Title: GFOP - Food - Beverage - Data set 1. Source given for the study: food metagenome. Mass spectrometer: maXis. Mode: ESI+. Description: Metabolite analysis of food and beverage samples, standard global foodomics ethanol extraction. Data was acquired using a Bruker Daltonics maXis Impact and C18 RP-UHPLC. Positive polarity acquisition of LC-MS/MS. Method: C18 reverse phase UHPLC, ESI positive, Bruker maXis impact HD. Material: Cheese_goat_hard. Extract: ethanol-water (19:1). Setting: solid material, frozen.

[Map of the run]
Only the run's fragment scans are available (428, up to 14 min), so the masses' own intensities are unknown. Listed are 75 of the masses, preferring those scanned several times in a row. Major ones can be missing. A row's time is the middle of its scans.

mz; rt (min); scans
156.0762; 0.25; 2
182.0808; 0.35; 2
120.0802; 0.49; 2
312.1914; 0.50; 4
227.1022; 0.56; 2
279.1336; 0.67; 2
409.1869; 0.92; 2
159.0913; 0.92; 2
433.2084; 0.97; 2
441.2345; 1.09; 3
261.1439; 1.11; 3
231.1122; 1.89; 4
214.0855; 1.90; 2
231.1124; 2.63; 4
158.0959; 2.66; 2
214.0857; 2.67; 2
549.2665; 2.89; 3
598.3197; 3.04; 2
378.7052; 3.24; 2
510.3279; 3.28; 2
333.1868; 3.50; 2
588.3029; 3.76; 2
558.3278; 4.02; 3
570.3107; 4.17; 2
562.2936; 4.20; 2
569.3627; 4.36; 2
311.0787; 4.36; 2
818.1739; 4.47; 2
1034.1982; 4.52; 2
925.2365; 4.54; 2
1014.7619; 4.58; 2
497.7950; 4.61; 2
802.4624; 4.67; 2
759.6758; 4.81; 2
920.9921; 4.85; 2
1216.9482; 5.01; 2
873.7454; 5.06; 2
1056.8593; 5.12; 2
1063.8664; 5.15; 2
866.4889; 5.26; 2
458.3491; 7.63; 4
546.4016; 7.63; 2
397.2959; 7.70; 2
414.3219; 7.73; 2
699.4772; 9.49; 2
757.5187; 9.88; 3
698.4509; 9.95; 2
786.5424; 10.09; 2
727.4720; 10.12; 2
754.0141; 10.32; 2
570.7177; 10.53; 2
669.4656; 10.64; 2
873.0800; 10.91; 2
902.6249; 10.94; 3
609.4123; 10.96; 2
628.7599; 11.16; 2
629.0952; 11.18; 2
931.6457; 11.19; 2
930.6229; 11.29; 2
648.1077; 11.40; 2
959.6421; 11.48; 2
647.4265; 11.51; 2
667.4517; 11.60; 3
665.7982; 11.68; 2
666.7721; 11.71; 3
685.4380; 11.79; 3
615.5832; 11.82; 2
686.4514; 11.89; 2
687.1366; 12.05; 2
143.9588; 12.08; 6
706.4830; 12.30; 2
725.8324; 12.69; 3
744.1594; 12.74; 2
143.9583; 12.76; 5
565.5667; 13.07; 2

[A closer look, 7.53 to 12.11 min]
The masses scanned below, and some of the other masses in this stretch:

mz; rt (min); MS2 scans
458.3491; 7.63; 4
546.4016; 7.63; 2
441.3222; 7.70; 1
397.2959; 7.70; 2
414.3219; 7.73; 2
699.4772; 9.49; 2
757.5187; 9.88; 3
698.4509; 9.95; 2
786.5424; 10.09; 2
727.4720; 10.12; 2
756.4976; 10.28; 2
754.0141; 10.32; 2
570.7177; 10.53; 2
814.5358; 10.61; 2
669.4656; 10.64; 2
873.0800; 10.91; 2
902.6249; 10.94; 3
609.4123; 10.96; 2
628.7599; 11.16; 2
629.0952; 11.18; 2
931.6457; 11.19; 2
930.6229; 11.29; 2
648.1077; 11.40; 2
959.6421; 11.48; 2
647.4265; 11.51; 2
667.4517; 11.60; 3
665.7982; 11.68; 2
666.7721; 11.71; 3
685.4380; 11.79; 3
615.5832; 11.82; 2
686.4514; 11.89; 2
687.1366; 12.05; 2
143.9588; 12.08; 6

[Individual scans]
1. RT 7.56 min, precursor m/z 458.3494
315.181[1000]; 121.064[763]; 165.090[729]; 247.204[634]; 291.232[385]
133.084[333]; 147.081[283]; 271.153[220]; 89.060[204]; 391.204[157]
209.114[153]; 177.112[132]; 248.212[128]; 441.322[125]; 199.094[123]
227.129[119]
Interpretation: Ion C25H48NO6+, likely [M+NH4]+ of C25H44O6; structure open. Estimated probability 0.98.
Ranked candidates for C25H44O6 [M+NH4]+:
  CCCCCCC(C)(C)c1ccc(OCCOCCOCCOCCOCCO)cc1 (0.43)
  CCCCCCCCCc1ccc(OCCOCCOCCOCCOCCO)cc1 (0.11)
  CCCCCC(C)(CC)c1ccc(OCCOCCOCCOCCOCCO)cc1 (0.04)
  CCC(C)CCC(CC)c1ccc(OCCOCCOCCOCCOCCO)cc1 (0.04)
  something else (0.38)

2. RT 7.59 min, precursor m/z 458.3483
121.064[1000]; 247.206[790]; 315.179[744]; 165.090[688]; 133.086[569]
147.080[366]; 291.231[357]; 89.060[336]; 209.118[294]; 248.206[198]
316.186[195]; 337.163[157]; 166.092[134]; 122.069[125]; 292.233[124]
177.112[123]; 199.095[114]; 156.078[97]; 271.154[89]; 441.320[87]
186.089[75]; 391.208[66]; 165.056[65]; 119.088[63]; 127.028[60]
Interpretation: [M+NH4]+ of C25H44O6; a weak lead is CCCCCCC(C)(C)c1ccc(OCCOCCOCCOCCOCCO)cc1 or something close to it. Estimated probability 0.52.
Ranked candidates for C25H44O6 [M+NH4]+:
  CCCCCCC(C)(C)c1ccc(OCCOCCOCCOCCOCCO)cc1 (0.43)
  CCCCCCCCCc1ccc(OCCOCCOCCOCCOCCO)cc1 (0.11)
  CCCCCC(C)(CC)c1ccc(OCCOCCOCCOCCOCCO)cc1 (0.04)
  CCC(C)CCC(CC)c1ccc(OCCOCCOCCOCCOCCO)cc1 (0.04)
  something else (0.38)

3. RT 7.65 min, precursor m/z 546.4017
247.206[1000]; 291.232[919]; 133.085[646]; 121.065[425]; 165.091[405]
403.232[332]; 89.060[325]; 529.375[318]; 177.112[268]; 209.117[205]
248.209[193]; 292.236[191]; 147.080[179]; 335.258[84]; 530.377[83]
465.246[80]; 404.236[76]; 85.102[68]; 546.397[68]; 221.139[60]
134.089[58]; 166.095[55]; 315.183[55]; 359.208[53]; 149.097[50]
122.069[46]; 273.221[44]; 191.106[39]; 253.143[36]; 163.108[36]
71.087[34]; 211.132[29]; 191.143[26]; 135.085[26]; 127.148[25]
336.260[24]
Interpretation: [M+NH4]+ of C29H52O8; a weak lead is CCCCCCCCCc1ccc(OCCOCCOCCOCCOCCOCCOCCO)cc1 or something close to it. Estimated probability 0.51.
Ranked candidates for C29H52O8 [M+NH4]+:
  CCCCCCCCCc1ccc(OCCOCCOCCOCCOCCOCCOCCO)cc1 (0.21)
  CCCCCCC(C)(C)c1ccc(OCCOCCOCCOCCOCCOCCOCCO)cc1 (0.17)
  something else (0.62)

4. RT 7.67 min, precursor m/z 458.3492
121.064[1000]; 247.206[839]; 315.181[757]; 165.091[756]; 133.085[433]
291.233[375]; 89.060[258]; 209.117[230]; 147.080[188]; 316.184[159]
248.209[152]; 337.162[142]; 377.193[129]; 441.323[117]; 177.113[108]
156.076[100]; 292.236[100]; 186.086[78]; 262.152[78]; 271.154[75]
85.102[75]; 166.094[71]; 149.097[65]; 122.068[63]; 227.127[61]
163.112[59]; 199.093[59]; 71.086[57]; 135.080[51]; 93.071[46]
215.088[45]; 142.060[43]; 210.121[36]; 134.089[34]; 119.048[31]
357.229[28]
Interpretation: [M+NH4]+ of C25H44O6; a weak lead is CCCCCCC(C)(C)c1ccc(OCCOCCOCCOCCOCCO)cc1 or something close to it. Estimated probability 0.52. Class: Benzene and substituted derivatives.
Ranked candidates for C25H44O6 [M+NH4]+:
  CCCCCCC(C)(C)c1ccc(OCCOCCOCCOCCOCCO)cc1 (0.43)
  CCCCCCCCCc1ccc(OCCOCCOCCOCCOCCO)cc1 (0.11)
  CCCCCC(C)(CC)c1ccc(OCCOCCOCCOCCOCCO)cc1 (0.04)
  CCC(C)CCC(CC)c1ccc(OCCOCCOCCOCCOCCO)cc1 (0.04)
  something else (0.38)

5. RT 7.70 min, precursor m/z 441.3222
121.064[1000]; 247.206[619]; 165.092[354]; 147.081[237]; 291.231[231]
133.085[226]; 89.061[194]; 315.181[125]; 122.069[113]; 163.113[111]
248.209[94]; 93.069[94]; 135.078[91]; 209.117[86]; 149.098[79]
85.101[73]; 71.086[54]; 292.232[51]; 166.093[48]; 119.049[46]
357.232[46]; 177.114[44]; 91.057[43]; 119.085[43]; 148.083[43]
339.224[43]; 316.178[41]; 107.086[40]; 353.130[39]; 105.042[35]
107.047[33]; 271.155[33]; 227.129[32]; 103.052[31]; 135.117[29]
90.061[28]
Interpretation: Appears at about the same time as scan 2, and together they fit one molecule, C25H44O6, as [M+NH4]+ there and [M+H]+ here. From this scan alone: [M+H]+ of C25H44O6; a weak lead is CCCCCCCCCc1ccc(OCCOCCOCCOCCOCCO)cc1 or something close to it. Estimated probability 0.52.
Ranked candidates for C25H44O6 [M+H]+:
  CCCCCCCCCc1ccc(OCCOCCOCCOCCOCCO)cc1 (0.21)
  CCCCCCC(C)(C)c1ccc(OCCOCCOCCOCCOCCO)cc1 (0.09)
  CCC(C)CCC(CC)c1ccc(OCCOCCOCCOCCOCCO)cc1 (0.04)
  something else (0.66)

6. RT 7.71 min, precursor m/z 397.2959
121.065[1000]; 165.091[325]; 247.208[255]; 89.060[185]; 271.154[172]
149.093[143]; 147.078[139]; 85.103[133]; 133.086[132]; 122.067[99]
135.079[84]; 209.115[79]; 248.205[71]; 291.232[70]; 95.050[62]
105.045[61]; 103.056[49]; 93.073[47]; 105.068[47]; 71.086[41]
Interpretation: Ion C23H41O5+, likely [M+H]+ of C23H40O5; structure open. Estimated probability 0.97.
Ranked candidates for C23H40O5 [M+H]+:
  CCCCCCC(C)(C)c1ccc(OCCOCCOCCOCCO)cc1 (0.25)
  nonoxynol 4, CCCCCCCCCc1ccc(OCCOCCOCCOCCO)cc1 (0.19)
  something else (0.56)

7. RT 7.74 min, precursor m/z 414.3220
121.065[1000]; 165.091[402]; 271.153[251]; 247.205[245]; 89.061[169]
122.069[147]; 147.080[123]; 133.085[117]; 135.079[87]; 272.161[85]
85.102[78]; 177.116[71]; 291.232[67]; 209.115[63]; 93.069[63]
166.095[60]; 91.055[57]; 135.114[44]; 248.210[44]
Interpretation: Appears at about the same time as scan 6, and the two masses fit one molecule, C23H40O5, as [M+H]+ there and [M+NH4]+ here. So this ion is probably C23H44NO5+.

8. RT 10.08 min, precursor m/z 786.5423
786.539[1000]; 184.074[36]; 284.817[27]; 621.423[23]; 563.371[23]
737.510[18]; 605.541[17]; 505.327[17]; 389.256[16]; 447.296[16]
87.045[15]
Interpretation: Best ion formula, uncertain: C44H78NNaO7P+. This ion alone may not settle the call. Estimated probability 0.76.

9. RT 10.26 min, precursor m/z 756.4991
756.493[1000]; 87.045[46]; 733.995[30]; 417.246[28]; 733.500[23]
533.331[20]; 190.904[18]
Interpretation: Best ion formula, uncertain: C44H71NO7P+. This scan alone may not settle the call.

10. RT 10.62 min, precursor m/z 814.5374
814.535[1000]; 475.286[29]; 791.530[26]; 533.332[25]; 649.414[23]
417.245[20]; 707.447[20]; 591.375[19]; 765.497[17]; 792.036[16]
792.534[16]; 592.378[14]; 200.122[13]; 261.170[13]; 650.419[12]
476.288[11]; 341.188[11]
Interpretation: Best ion formula, uncertain: C47H77NO8P+. This scan alone may not settle the call.

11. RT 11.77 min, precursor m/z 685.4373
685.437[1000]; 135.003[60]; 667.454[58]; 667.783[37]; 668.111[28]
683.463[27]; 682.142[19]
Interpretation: Best ion formula, uncertain: C42H63NaO4P+. This ion alone may not settle the call.

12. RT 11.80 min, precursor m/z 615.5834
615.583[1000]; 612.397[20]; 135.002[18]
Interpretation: Best ion formula, uncertain: C38H76N2NaO2+. This ion alone may not settle the call.

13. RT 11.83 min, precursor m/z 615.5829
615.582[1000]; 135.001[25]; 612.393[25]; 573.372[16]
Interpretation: Composition C38H76N2NaO2+; not identified further. This ion alone may not settle the call.

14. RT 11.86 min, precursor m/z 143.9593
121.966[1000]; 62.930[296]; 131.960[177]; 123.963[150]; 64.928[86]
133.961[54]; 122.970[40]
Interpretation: Reads as inorganic or metal-containing ion. Estimated probability 0.80.

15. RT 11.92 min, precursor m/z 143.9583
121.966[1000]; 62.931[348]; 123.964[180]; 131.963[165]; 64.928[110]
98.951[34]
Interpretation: Reads as inorganic or metal-containing ion. Estimated probability 0.80.

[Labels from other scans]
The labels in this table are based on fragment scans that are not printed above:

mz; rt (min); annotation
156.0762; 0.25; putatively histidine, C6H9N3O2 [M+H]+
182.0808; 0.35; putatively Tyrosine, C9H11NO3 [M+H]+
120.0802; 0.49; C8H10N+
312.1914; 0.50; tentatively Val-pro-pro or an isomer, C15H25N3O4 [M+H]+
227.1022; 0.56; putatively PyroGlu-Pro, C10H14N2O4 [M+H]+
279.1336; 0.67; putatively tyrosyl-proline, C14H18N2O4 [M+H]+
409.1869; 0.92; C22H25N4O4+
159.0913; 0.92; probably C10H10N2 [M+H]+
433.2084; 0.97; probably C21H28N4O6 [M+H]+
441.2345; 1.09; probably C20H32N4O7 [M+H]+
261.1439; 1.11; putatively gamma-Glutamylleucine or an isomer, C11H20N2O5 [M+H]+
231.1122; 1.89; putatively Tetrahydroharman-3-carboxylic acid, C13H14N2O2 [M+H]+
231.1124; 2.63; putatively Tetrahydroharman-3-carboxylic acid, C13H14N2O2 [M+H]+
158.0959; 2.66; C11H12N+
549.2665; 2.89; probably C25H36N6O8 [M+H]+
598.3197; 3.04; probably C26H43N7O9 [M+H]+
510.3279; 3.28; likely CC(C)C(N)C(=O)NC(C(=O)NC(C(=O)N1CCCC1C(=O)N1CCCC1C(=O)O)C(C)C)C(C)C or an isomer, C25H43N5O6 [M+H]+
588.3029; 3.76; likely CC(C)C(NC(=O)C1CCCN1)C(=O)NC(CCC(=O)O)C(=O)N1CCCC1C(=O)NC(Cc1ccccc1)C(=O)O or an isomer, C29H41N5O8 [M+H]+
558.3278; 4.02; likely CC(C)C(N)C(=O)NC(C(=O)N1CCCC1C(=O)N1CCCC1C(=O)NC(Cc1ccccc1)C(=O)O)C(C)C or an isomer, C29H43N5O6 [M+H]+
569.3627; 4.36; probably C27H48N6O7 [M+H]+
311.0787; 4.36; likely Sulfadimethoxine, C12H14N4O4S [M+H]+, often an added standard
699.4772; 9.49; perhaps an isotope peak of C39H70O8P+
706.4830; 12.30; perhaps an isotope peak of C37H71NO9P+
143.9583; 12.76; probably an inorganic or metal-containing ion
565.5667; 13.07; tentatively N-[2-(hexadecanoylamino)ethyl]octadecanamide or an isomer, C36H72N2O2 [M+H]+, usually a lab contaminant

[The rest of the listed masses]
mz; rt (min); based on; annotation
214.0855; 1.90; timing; probably [M+H-NH3]+ of the molecule that gives 231.1122 (putatively Tetrahydroharman-3-carboxylic acid)
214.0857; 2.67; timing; probably [M+H-NH3]+ of the molecule that gives 231.1124 (putatively Tetrahydroharman-3-carboxylic acid)
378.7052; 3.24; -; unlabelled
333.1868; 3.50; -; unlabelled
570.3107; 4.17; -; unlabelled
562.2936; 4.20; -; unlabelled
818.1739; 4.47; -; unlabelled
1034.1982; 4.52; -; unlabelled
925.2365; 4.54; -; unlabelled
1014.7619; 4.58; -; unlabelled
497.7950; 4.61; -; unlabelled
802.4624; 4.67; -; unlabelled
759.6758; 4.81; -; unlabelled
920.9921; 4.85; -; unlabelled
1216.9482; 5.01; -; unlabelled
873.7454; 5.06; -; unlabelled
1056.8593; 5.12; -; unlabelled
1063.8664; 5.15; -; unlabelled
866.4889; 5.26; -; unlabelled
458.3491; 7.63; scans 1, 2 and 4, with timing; tentatively CCCCCCC(C)(C)c1ccc(OCCOCCOCCOCCOCCO)cc1 or an isomer, C25H44O6 [M+NH4]+, usually a lab contaminant, though it may just be [M+NH4]+ of the molecule that gives 441.3222 (tentatively CCCCCCCCCc1ccc(OCCOCCOCCOCCOCCO)cc1 or an isomer), usually a lab contaminant
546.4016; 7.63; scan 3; tentatively CCCCCCCCCc1ccc(OCCOCCOCCOCCOCCOCCOCCO)cc1 or an isomer, C29H52O8 [M+NH4]+, usually a lab contaminant
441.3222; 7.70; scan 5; tentatively CCCCCCCCCc1ccc(OCCOCCOCCOCCOCCO)cc1 or an isomer, C25H44O6 [M+H]+, usually a lab contaminant
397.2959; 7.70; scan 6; probably C23H40O5 [M+H]+
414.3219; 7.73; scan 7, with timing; probably [M+NH4]+ of the molecule that gives 397.2959 (C23H40O5)
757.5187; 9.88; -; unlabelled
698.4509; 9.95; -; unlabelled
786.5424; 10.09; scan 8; tentatively C44H78NNaO7P+
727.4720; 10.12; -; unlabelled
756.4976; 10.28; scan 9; tentatively C44H71NO7P+
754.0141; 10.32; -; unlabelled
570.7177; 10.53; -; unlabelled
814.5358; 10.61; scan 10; tentatively C47H77NO8P+
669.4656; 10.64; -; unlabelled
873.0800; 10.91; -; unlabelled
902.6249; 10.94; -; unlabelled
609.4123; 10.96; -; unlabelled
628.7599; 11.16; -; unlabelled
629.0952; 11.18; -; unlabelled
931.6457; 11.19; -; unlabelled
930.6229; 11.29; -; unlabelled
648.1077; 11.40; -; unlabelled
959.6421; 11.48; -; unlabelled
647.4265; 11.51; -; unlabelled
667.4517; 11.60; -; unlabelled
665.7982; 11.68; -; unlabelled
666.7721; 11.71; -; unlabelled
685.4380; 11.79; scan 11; tentatively C42H63NaO4P+
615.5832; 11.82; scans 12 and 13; tentatively C38H76N2NaO2+
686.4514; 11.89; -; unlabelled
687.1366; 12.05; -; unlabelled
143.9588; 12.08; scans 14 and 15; probably an inorganic or metal-containing ion
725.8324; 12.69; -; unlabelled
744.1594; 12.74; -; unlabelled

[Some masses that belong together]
- At 1.89 min, 2 masses probably come from one molecule, putatively Tetrahydroharman-3-carboxylic acid (C13H14N2O2): 231.1122 [M+H]+ and 214.0855 [M+H-NH3]+.
- At 2.63 min, 2 masses probably come from one molecule, putatively Tetrahydroharman-3-carboxylic acid (C13H14N2O2): 231.1124 [M+H]+ and 214.0857 [M+H-NH3]+.
- At 7.70 min, 2 masses probably come from one molecule, C23H40O5: 397.2959 [M+H]+ and 414.3219 [M+NH4]+.